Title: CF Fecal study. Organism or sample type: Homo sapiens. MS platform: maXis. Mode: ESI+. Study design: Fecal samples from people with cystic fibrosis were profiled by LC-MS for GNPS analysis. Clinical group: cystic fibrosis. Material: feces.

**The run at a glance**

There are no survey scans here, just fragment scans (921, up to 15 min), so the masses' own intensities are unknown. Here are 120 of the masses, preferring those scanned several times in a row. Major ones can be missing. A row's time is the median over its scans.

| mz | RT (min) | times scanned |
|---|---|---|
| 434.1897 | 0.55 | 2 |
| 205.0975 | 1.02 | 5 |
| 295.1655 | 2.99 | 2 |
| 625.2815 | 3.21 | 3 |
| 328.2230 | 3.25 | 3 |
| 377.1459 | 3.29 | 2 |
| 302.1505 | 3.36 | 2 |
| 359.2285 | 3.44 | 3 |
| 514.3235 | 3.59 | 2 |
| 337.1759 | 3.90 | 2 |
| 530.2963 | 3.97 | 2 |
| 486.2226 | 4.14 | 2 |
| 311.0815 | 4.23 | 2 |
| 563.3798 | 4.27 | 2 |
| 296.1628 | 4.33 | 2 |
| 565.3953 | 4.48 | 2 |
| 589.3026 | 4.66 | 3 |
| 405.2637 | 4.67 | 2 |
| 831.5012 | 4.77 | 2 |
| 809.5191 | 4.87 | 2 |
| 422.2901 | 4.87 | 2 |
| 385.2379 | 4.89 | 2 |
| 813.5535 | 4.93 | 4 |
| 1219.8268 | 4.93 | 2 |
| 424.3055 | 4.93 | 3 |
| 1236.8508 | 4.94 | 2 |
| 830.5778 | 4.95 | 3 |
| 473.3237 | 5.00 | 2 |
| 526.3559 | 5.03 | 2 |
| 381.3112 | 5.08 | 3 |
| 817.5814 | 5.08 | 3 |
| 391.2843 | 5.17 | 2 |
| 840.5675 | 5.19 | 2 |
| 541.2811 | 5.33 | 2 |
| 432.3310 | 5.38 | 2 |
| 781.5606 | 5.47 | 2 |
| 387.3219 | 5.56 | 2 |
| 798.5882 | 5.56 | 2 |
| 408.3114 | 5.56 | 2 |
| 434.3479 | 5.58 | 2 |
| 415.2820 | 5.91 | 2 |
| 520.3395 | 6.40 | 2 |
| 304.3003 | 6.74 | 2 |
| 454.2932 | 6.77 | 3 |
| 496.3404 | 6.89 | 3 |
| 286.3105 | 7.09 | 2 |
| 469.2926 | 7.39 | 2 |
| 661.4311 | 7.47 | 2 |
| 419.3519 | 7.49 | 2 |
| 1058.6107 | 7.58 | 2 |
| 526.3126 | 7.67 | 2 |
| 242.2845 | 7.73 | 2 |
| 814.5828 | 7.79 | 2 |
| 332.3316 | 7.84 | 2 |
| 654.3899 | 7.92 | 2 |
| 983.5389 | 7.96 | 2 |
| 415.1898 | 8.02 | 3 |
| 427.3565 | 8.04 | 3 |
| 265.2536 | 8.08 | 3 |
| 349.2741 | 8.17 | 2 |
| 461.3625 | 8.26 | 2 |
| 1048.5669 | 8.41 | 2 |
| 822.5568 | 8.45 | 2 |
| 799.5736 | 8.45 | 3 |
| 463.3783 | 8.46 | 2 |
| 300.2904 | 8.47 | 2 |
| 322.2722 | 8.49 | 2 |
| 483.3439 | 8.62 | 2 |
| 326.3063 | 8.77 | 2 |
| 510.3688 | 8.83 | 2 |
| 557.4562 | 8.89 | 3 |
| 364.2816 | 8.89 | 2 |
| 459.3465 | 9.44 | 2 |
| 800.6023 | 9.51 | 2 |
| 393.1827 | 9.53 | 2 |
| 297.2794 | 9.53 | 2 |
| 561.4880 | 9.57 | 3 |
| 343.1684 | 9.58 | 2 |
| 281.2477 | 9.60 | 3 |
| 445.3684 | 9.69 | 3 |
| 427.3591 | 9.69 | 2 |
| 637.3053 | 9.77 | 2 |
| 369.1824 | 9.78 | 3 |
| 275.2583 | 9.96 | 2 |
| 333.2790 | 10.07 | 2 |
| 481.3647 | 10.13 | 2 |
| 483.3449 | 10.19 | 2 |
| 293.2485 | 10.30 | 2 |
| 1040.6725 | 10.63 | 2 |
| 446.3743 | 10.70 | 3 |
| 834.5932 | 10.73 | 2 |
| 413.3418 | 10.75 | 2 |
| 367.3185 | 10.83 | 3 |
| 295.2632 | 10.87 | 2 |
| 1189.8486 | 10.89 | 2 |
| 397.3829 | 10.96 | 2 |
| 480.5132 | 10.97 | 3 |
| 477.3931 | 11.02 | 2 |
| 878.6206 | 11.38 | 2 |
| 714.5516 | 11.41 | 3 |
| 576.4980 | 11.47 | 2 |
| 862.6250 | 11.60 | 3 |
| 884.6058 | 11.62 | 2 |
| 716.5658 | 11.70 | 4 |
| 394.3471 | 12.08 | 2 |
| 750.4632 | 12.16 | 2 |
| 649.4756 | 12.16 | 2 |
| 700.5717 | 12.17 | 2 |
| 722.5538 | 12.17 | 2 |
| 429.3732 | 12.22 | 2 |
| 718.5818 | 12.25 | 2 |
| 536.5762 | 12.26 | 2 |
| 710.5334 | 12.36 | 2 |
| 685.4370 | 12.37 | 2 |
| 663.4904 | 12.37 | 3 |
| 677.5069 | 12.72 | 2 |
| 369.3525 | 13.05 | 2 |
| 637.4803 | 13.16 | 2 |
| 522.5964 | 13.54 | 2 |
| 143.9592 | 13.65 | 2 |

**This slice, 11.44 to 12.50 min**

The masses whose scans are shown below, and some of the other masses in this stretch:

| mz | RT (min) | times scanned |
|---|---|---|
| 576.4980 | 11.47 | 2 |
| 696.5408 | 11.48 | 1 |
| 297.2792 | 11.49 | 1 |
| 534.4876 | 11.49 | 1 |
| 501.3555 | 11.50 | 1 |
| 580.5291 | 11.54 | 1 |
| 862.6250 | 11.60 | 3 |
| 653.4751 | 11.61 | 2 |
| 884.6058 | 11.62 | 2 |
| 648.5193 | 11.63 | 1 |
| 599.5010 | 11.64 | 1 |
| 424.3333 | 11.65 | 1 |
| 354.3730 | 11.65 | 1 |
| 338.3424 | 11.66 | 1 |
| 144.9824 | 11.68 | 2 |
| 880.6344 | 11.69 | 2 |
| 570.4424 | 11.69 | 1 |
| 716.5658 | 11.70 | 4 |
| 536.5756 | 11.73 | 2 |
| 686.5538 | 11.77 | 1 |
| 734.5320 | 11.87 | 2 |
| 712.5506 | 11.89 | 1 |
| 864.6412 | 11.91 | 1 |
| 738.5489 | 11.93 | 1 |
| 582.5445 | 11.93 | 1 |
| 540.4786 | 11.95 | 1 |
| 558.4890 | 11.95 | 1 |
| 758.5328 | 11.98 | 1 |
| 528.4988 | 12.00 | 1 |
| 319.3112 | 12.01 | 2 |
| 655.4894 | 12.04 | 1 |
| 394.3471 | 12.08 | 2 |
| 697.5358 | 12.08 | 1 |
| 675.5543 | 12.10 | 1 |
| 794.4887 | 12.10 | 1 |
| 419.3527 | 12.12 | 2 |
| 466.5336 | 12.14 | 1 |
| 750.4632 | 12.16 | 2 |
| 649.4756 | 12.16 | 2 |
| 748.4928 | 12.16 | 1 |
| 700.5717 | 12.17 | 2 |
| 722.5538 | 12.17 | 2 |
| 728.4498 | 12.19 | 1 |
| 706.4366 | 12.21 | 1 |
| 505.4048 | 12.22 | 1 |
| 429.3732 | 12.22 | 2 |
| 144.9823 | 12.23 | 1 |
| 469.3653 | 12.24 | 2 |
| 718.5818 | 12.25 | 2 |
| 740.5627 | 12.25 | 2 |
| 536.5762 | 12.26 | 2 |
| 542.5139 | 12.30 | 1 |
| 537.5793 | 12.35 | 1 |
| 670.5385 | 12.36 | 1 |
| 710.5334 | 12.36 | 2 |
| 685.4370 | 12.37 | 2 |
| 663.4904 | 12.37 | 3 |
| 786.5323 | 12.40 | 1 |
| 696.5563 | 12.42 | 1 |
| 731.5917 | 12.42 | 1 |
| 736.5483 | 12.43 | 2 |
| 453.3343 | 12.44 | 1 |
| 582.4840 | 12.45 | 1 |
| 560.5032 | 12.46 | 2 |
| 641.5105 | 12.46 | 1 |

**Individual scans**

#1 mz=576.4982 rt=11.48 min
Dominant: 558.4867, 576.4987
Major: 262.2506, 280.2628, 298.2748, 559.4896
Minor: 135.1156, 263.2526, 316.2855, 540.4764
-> Likely formula C36H65NO4 ([M+H]+, ion C36H66NO4+). Estimated probability 0.76.
Fragment ions:
- 280.2628 = C18H34NO+
- 298.2748 = C18H36NO2+
- 316.2855 = C18H38NO3+
- 540.4764 = C36H62NO2+ (2 H2O lost)
- 558.4867 = C36H64NO3+ (H2O lost)
- 576.4987 = precursor

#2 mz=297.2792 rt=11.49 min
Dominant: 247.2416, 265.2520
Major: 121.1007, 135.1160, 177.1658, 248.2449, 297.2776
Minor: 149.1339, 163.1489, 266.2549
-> Likely the lipid FA 18:1 methyl ester (C19H36O2, [M+H]+). Estimated probability 0.79.
Fragment ions:
- 121.1007 = C9H13+
- 135.1160 = C10H15+
- 163.1489 = C12H19+
- 247.2416 = C18H31+
- 265.2520 = C18H33O+ (CH4O lost)
- 297.2776 = precursor

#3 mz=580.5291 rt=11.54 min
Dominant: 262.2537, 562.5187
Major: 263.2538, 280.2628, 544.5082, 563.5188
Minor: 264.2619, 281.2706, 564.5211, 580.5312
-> A weak lead: Cer 36:2;O3, C36H69NO4, [M+H]+. Estimated probability 0.54.
Fragment ions:
- 262.2537 = C18H32N+
- 280.2628 = C18H34NO+
- 544.5082 = C36H66NO2+ (2 H2O lost)
- 562.5187 = C36H68NO3+ (H2O lost)
- 580.5312 = precursor

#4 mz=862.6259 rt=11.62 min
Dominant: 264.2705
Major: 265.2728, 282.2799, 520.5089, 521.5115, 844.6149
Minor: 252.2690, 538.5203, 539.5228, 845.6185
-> [M+H]+ of Hex2Cer 18:1;O2/16:0, C46H87NO13; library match, given at the level the spectrum supports. (dihexosylceramide).
Fragment ions:
- 252.2690 = C17H34N+
- 282.2799 = C18H36NO+
- 520.5089 = C34H66NO2+
- 538.5203 = C34H68NO3+
- 844.6149 = C46H86NO12+ (H2O lost)

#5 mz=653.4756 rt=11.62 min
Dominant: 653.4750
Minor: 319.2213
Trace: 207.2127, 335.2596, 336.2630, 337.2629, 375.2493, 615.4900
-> The ion is C39H66NaO6+. This ion alone may not settle the call.

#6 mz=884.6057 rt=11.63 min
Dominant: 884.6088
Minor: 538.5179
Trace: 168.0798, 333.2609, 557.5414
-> Comes out with scan 4, and the two masses fit one molecule, C46H87NO13, as [M+H]+ there and [M+Na]+ here. That would make the ion C46H87NNaO13+.
Fragment ions:
- 538.5179 = C34H68NO3+
- 884.6088 = precursor

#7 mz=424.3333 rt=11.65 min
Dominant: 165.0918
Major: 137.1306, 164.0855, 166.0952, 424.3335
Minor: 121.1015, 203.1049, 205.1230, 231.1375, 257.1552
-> By mass alone: 165.0918 C10H13O2+, 121.1015 C9H13+.

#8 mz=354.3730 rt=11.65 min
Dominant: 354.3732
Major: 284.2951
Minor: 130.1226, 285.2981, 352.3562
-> [M+H]+ of C23H47NO; probably amylamine-C18:0, CCCCCCCCCCCCCCCCCC(=O)NCCCCC or a near isomer. Estimated probability 0.82.
Fragment ions:
- 130.1226 = C7H16NO+
- 284.2951 = C18H38NO+ (C5H10 lost)
- 354.3732 = precursor

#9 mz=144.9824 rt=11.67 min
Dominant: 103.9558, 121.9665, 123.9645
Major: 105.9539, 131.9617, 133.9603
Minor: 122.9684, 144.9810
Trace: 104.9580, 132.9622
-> Reads as inorganic or metal-containing ion. Estimated probability 0.80.

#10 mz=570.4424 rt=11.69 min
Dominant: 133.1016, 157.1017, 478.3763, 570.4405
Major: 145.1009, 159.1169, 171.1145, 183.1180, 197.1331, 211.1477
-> By mass alone: 159.1169 C12H15+, 157.1017 C12H13+, 145.1009 C11H13+, 133.1016 C10H13+.

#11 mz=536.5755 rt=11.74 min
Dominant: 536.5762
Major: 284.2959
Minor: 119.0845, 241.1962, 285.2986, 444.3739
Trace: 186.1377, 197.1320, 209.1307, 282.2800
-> Tentative composition C36H74NO+.

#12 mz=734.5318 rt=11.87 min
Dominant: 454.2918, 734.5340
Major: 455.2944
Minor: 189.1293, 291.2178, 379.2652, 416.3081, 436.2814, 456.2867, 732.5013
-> Tentatively CCCCCC=CCC=CCCCCCCCC(=O)OC1CCC2(C)C(CCC3C2CC(O)C2(C)C(C(C)CCC(=O)NCC(=O)O)CCC32)C1 or a related isomer (C44H73NO6, [M+Na]+). Estimated probability 0.66. Likely class: Steroids and steroid derivatives.
Fragment ions:
- 291.2178 = C15H31O5+
- 379.2652 = C26H35O2+
- 436.2814 = C26H39NNaO3+
- 454.2918 = C26H41NNaO4+
- 734.5340 = precursor

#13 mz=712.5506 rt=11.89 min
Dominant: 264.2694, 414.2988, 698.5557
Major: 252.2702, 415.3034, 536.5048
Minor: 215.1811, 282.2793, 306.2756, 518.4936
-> Elutes with scan 12, and the two masses fit one molecule, C44H73NO6, as [M+Na]+ there and [M+H]+ here. The ion is then C44H74NO6+.
Fragment ions:
- 252.2702 = C17H34N+
- 264.2694 = C18H34N+
- 282.2793 = C18H36NO+
- 414.2988 = C26H40NO3+
- 518.4936 = C34H64NO2+ (C10H10O4 lost)
- 536.5048 = C34H66NO3+ (C10H8O3 lost)
Candidates for C44H73NO6 [M+H]+, with the chance of each:
- CCCCCC=CCC=CCCCCCCCC(=O)OC1CCC2(C)C(CCC3C2CC(O)C2(C)C(C(C)CCC(=O)NCC(=O)O)CCC32)C1 (0.40)
- not listed (0.60)

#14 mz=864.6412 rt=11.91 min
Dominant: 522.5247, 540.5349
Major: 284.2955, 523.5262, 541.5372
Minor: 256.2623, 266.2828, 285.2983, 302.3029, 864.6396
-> A weak lead: Hex2Cer 34:0;O2, C46H89NO13, [M+H]+. Estimated probability 0.62.
Fragment ions:
- 256.2623 = C16H34NO+
- 266.2828 = C18H36N+
- 284.2955 = C18H38NO+
- 522.5247 = C34H68NO2+
- 540.5349 = C34H70NO3+
- 864.6396 = precursor

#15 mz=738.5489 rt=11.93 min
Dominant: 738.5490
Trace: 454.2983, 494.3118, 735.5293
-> Tentative composition C40H77NNaO9+. This scan alone may not settle the call.

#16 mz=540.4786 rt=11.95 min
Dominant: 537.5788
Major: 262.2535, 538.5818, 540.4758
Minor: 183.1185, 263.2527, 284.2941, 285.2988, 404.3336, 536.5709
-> The ion is C36H62NO2+. This ion alone may not settle the call. Some main peaks are unassigned, so the spectrum may be mixed.

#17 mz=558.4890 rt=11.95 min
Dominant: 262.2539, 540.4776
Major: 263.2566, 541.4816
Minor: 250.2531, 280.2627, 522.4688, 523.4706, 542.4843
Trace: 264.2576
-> A weak lead: Cer 36:5;O2, C36H63NO3, [M+H]+. Estimated probability 0.58.
Fragment ions:
- 250.2531 = C17H32N+
- 262.2539 = C18H32N+
- 280.2627 = C18H34NO+
- 522.4688 = C36H60NO+ (2 H2O lost)
- 540.4776 = C36H62NO2+ (H2O lost)

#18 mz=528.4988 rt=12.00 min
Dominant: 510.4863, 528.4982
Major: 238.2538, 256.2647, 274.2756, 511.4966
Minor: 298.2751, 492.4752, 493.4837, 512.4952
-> Likely formula C32H65NO4 ([M+H]+, ion C32H66NO4+). Estimated probability 0.93. Likely class: Sphingolipids.
Fragment ions:
- 238.2538 = C16H32N+
- 256.2647 = C16H34NO+
- 274.2756 = C16H36NO2+
- 298.2751 = C18H36NO2+
- 492.4752 = C32H62NO2+ (2 H2O lost)
- 510.4863 = C32H64NO3+ (H2O lost)
- 528.4982 = precursor

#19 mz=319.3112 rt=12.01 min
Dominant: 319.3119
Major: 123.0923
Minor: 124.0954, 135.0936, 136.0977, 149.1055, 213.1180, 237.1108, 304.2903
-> The ion is C21H39N2+. This scan alone may not settle the call.

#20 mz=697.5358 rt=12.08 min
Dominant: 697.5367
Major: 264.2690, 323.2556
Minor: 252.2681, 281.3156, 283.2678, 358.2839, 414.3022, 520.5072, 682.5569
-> Tentative composition C42H74NaO6+. This scan alone may not settle the call.

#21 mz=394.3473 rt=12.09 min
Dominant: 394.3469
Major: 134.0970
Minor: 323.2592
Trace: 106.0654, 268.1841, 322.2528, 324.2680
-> Tentatively DODPA, CC(C)(C)CC(C)(C)c1ccc(Nc2ccc(C(C)(C)CC(C)(C)C)cc2)cc1 (C28H43N, [M+H]+). Estimated probability 0.69. Likely class: Benzene and substituted derivatives.
Fragment ions:
- 106.0654 = C7H8N+
- 134.0970 = C9H12N+
- 322.2528 = C23H32N+ (C5H12 lost)
- 323.2592 = C23H33N+•
- 324.2680 = C23H34N+ (C5H10 lost)
- 394.3469 = precursor
Candidates for C28H43N [M+H]+, with the chance of each:
- DODPA, CC(C)(C)CC(C)(C)c1ccc(Nc2ccc(C(C)(C)CC(C)(C)C)cc2)cc1 (0.69)
- CCCCCC(C)(C)c1ccc(Nc2ccc(C(C)(C)CCCCC)cc2)cc1 (0.12)
- CCC(C)(C)C(C)(C)c1ccc(Nc2ccc(C(C)(C)C(C)(C)CC)cc2)cc1 (0.04)
- not listed (0.15)

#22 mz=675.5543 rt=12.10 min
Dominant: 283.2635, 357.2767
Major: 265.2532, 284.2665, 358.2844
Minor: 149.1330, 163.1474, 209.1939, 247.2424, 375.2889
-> By mass alone: 163.1474 C12H19+, 149.1330 C11H17+.

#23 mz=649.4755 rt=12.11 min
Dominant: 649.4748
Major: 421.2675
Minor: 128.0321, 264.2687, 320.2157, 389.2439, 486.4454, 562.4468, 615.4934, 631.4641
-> Likely formula C35H66N2O7 ([M+Na]+, ion C35H66N2NaO7+). Estimated probability 0.86. Likely class: Carboxylic acids and derivatives. This scan alone may not settle the call.
Fragment ions:
- 128.0321 = C3H7NNaO3+
- 264.2687 = C18H34N+
- 421.2675 = C21H38N2NaO5+
- 486.4454 = C33H58O2+•
- 631.4641 = C35H64N2NaO6+ (H2O lost)
- 649.4748 = precursor
Candidates for C35H66N2O7 [M+Na]+, with the chance of each:
- CCCCCCCCCCCCCCC(=O)OC(CCCCCCC)CCCCCCC(=O)NCC(=O)NC(CO)C(=O)O (0.07)
- CC(C)CCCCCCCCCCCC(=O)OC(CCCCCCCCCC(C)C)CC(=O)NCC(=O)NC(CO)C(=O)O (in silico) (0.06)
- NAGlySer 14:0/16:0, CCCCCCCCCCCCCC(=O)OC(CCCCCCCC)CCCCCCC(=O)NCC(=O)NC(CO)C(=O)O (0.05)
- CC(C)CCCCCCCCCCC(=O)OC(CCCCCCCCCCC(C)C)CC(=O)NCC(=O)NC(CO)C(=O)O (in silico) (0.04)
- not listed (0.78)

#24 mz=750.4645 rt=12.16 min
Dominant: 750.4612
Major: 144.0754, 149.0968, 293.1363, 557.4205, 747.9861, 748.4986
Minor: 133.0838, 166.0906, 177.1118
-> By mass alone: 149.0968 C10H13O+.

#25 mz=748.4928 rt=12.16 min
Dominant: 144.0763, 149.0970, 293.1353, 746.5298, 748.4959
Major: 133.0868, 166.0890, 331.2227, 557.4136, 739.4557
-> By mass alone: 149.0970 C10H13O+, 144.0763 C5H10N3O2+, 133.0868 C6H13O3+.

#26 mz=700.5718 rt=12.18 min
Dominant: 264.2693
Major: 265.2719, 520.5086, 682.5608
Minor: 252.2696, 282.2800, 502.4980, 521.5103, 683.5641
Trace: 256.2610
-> HexCer 18:1;O2/16:0, C40H77NO8, [M+H]+; hexosylceramide by its class-specific fragments. Double-bond positions are not determined.
Fragment ions:
- 252.2696 = C17H34N+
- 264.2693 = C18H34N+
- 282.2800 = C18H36NO+
- 502.4980 = C34H64NO+ (C6H14O7 lost)
- 520.5086 = C34H66NO2+ (C6H12O6 lost)
- 682.5608 = C40H76NO7+ (H2O lost)

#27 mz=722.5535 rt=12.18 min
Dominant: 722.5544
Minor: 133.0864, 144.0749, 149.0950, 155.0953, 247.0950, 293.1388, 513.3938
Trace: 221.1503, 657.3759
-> Comes out with scan 26, and the two masses fit one molecule, C40H77NO8, as [M+H]+ there and [M+Na]+ here. That would make the ion C40H77NNaO8+.

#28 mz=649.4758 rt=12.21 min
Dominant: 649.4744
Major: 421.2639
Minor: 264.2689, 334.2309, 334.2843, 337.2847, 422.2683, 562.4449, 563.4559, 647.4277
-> The ion is C35H66N2NaO7+. This scan alone may not settle the call.

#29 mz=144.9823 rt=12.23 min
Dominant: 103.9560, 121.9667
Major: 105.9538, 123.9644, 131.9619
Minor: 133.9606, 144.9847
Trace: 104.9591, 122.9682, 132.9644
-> Reads as inorganic or metal-containing ion. Estimated probability 0.80.

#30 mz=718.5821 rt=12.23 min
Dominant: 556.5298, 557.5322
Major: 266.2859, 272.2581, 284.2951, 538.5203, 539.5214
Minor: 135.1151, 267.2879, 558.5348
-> A weak lead: HexCer 34:0;O3, C40H79NO9, [M+H]+. Estimated probability 0.57.
Fragment ions:
- 266.2859 = C18H36N+
- 272.2581 = C16H34NO2+
- 284.2951 = C18H38NO+
- 538.5203 = C34H68NO3+ (C6H12O6 lost)
- 556.5298 = C34H70NO4+ (C6H10O5 lost)
- 557.5322 = C38H69O2+

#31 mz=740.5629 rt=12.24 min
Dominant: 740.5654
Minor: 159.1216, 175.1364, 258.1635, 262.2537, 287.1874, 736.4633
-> Comes out with scan 30, and together they fit one molecule, C40H79NO9, as [M+H]+ there and [M+Na]+ here. From this scan alone: Tentative composition C42H78NO9+. This scan alone may not settle the call. Estimated probability 0.73.
Fragment ions:
- 175.1364 = C12H17N+•
- 262.2537 = C18H32N+
- 287.1874 = C18H25NO2+•
- 740.5654 = precursor

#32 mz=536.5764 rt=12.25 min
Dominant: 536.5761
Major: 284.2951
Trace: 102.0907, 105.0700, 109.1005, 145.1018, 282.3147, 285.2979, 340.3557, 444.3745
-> Likely formula C36H73NO ([M+H]+, ion C36H74NO+). This scan alone may not settle the call. Estimated probability 0.80.
Fragment ions:
- 102.0907 = C5H12NO+
- 109.1005 = C8H13+
- 282.3147 = C19H40N+
- 284.2951 = C18H38NO+
- 340.3557 = C22H46NO+ (C14H28 lost)
- 536.5761 = precursor
Candidates for C36H73NO [M+H]+, with the chance of each:
- N-octadecyloctadecanamide, CCCCCCCCCCCCCCCCCCNC(=O)CCCCCCCCCCCCCCCCC (0.39)
- 16-methyl-N-(16-methylheptadecyl)heptadecanamide, CC(C)CCCCCCCCCCCCCCCNC(=O)CCCCCCCCCCCCCCC(C)C (0.07)
- N-octadecan-3-yloctadecanamide, CCCCCCCCCCCCCCCCCC(=O)NC(CC)CCCCCCCCCCCCCCC (0.03)
- not listed (0.51)

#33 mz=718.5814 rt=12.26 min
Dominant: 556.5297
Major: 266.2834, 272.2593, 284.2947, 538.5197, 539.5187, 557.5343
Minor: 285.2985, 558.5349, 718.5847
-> A weak lead: HexCer 34:0;O3, C40H79NO9, [M+H]+. Estimated probability 0.57.
Fragment ions:
- 266.2834 = C18H36N+
- 272.2593 = C16H34NO2+
- 284.2947 = C18H38NO+
- 538.5197 = C34H68NO3+ (C6H12O6 lost)
- 539.5187 = C38H67O+
- 556.5297 = C34H70NO4+ (C6H10O5 lost)
- 718.5847 = precursor

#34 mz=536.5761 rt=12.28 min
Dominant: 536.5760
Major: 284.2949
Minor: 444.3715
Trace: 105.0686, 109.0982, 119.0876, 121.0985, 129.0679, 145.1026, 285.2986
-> Likely formula C36H73NO ([M+H]+, ion C36H74NO+).

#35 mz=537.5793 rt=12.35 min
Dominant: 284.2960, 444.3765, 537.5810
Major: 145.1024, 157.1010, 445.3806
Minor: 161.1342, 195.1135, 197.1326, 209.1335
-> By mass alone: 157.1010 C12H13+.

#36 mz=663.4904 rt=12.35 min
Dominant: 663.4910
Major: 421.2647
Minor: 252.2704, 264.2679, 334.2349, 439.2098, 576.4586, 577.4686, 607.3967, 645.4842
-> The ion is C36H68N2NaO7+.

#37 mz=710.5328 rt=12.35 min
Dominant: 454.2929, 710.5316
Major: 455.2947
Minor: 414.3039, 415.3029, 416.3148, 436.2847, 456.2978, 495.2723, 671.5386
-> Tentative composition C42H73NNaO6+. Estimated probability 0.73. Likely class: Steroids and steroid derivatives. This scan alone may not settle the call.
Fragment ions:
- 415.3029 = C21H44NaO6+
- 436.2847 = C26H39NNaO3+
- 454.2929 = C26H41NNaO4+
- 710.5316 = precursor
Candidates for C42H73NO6 [M+Na]+, with the chance of each:
- CCCCCCCCCCCCCCCC(=O)OC1CCC2(C)C(CCC3C2CC(O)C2(C)C(C(C)CCC(=O)NCC(=O)O)CCC32)C1 (0.15)
- CCCCCCCCCCCCCCCC(=O)OC1CCC2(C)C(C1)CC(O)C1C2CCC2(C)C(C(C)CCC(=O)NCC(=O)O)CCC12 (in silico) (0.05)
- not listed (0.80)

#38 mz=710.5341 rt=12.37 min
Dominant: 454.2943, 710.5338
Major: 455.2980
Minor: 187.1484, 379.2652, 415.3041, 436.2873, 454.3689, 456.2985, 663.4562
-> Tentative composition C42H73NNaO6+. Estimated probability 0.73. Likely class: Steroids and steroid derivatives. This scan alone may not settle the call.
Fragment ions:
- 187.1484 = C14H19+
- 379.2652 = C26H35O2+
- 454.2943 = C26H41NNaO4+
- 454.3689 = C30H48NO2+
- 710.5338 = precursor
Candidates for C42H73NO6 [M+Na]+, with the chance of each:
- CCCCCCCCCCCCCCCC(=O)OC1CCC2(C)C(CCC3C2CC(O)C2(C)C(C(C)CCC(=O)NCC(=O)O)CCC32)C1 (0.15)
- CCCCCCCCCCCCCCCC(=O)OC1CCC2(C)C(C1)CC(O)C1C2CCC2(C)C(C(C)CCC(=O)NCC(=O)O)CCC12 (in silico) (0.05)
- not listed (0.80)

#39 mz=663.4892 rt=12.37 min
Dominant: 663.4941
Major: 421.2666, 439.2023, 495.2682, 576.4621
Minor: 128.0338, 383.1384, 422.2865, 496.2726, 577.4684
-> Tentative composition C36H68N2NaO7+.

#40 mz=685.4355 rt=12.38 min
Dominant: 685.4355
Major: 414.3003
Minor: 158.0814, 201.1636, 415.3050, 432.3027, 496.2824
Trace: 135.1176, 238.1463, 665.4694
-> Likely Tris(2,4-di-tert-butylphenyl)phosphate, CC(C)(C)c1ccc(OP(=O)(Oc2ccc(C(C)(C)C)cc2C(C)(C)C)Oc2ccc(C(C)(C)C)cc2C(C)(C)C)c(C(C)(C)C)c1 (C42H63O4P, [M+Na]+). This ion alone may not settle the call. Estimated probability 0.72.
Fragment ions:
- 135.1176 = C10H15+
- 201.1636 = C15H21+
- 685.4355 = precursor

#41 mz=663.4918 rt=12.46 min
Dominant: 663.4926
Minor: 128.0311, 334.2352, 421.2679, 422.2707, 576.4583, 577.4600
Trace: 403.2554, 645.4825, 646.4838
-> Tentatively Topostin D (D640), CCCCCCCCCCCCCC(CC(=O)NCC(=O)NC(CO)C(=O)O)OC(=O)CCCCCCCCCCCC(C)C or a related isomer (C36H68N2O7, [M+Na]+). Estimated probability 0.52. Likely class: Carboxylic acids and derivatives.
Fragment ions:
- 128.0311 = C3H7NNaO3+
- 334.2352 = C18H33NNaO3+
- 403.2554 = C21H36N2NaO4+
- 421.2679 = C21H38N2NaO5+
- 576.4583 = C33H63NNaO5+ (C3H5NO2 lost)
- 645.4825 = C36H66N2NaO6+ (H2O lost)
- 663.4926 = precursor

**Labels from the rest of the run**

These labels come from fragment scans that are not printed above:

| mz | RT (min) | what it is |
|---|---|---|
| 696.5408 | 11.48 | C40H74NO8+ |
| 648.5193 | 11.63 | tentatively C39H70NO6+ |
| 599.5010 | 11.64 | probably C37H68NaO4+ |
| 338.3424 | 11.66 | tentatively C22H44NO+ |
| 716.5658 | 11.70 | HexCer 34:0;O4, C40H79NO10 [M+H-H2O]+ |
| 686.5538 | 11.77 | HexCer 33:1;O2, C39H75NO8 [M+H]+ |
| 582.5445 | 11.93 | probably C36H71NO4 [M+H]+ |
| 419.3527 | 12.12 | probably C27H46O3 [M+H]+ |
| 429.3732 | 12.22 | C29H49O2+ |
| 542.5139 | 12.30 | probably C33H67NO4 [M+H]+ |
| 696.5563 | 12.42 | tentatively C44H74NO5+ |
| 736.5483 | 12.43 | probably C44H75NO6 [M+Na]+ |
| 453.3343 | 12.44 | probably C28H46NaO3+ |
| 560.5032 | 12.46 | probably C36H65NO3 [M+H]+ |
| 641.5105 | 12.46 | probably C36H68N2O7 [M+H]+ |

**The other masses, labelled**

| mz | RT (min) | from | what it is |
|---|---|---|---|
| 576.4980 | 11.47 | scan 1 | probably C36H65NO4 [M+H]+ |
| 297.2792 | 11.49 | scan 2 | likely FA 18:1 methyl ester, C19H36O2 [M+H]+ |
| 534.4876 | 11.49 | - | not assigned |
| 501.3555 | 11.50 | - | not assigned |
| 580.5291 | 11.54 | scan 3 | tentatively Cer 36:2;O3, C36H69NO4 [M+H]+ |
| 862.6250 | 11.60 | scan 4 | putatively Hex2Cer 18:1;O2/16:0, C46H87NO13 [M+H]+ |
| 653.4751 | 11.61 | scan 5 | probably C39H66NaO6+ |
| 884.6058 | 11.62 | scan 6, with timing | probably [M+Na]+ of the molecule that gives 862.6250 (putatively Hex2Cer 18:1;O2/16:0) |
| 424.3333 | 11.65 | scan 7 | not assigned |
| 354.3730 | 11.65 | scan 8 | likely amylamine-C18:0 or an isomer, C23H47NO [M+H]+ |
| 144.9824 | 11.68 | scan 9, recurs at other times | probably an inorganic or metal-containing ion (perhaps background, or a peak's tail) |
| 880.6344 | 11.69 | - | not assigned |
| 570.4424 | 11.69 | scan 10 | not assigned |
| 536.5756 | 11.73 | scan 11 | tentatively C36H74NO+ |
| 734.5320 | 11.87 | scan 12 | tentatively CCCCCC=CCC=CCCCCCCCC(=O)OC1CCC2(C)C(CCC3C2CC(O)C2(C)C(C(C)CCC(=O)NCC(=O)O)CCC32)C1 or an isomer, C44H73NO6 [M+Na]+ |
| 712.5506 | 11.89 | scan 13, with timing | probably [M+H]+ of the molecule that gives 734.5320 (C44H73NO6) |
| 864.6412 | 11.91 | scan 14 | tentatively Hex2Cer 34:0;O2, C46H89NO13 [M+H]+ |
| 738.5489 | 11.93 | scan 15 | tentatively C40H77NNaO9+ |
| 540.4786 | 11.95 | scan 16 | probably C36H62NO2+ (the spectrum may be mixed) |
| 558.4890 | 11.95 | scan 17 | tentatively Cer 36:5;O2, C36H63NO3 [M+H]+ |
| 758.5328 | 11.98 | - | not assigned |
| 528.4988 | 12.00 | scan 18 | probably C32H65NO4 [M+H]+ |
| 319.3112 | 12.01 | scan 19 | probably C21H39N2+ |
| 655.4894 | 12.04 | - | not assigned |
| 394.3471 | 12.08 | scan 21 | tentatively DODPA, C28H43N [M+H]+, usually a lab contaminant |
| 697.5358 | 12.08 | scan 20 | tentatively C42H74NaO6+ |
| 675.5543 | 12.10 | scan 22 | not assigned |
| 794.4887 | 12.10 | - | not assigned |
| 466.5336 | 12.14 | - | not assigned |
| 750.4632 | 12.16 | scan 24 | not assigned |
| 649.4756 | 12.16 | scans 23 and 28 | probably C35H66N2O7 [M+Na]+ |
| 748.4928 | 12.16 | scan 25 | not assigned |
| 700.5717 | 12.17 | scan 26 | HexCer 18:1;O2/16:0, C40H77NO8 [M+H]+ |
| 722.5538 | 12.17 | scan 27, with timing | probably [M+Na]+ of the molecule that gives 700.5717 (HexCer 18:1;O2/16:0) |
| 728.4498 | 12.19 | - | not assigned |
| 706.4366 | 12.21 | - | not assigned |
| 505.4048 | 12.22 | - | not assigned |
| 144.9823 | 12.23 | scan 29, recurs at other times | probably an inorganic or metal-containing ion (perhaps background, or a peak's tail) |
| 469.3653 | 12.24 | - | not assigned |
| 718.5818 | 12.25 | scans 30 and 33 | tentatively HexCer 34:0;O3, C40H79NO9 [M+H]+ |
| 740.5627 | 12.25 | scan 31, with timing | tentatively C42H78NO9+, though it may just be [M+Na]+ of the molecule that gives 718.5818 (tentatively HexCer 34:0;O3) |
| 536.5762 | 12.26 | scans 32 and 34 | probably C36H73NO [M+H]+ |
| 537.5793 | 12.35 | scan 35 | not assigned |
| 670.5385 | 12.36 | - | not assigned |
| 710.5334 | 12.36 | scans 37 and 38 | tentatively C42H73NNaO6+ |
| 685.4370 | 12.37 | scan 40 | likely Tris(2,4-di-tert-butylphenyl)phosphate, C42H63O4P [M+Na]+, usually a lab contaminant |
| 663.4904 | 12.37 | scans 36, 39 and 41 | tentatively Topostin D (D640) or an isomer, C36H68N2O7 [M+Na]+ |
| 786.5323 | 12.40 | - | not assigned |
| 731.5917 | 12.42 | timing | probably [M+NH4]+ of the molecule that gives 736.5483 (C44H75NO6) |
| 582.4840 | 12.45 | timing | probably [M+Na]+ of the molecule that gives 560.5032 (C36H65NO3) |

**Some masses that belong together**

- At 11.60 min, 2 masses probably come from one molecule, putatively Hex2Cer 18:1;O2/16:0 (C46H87NO13): 862.6250 [M+H]+ and 884.6058 [M+Na]+.
- At 11.87 min, 2 masses probably come from one molecule, tentatively CCCCCC=CCC=CCCCCCCCC(=O)OC1CCC2(C)C(CCC3C2CC(O)C2(C)C(C(C)CCC(=O)NCC(=O)O)CCC32)C1 or an isomer (C44H73NO6): 734.5320 [M+Na]+ and 712.5506 [M+H]+.
- At 12.17 min, 2 masses probably come from one molecule, HexCer 18:1;O2/16:0 (C40H77NO8): 700.5717 [M+H]+ and 722.5538 [M+Na]+.
- At 12.43 min, 2 masses probably come from one molecule, C44H75NO6: 736.5483 [M+Na]+ and 731.5917 [M+NH4]+.
- At 12.46 min, 2 masses probably come from one molecule, C36H65NO3: 560.5032 [M+H]+ and 582.4840 [M+Na]+.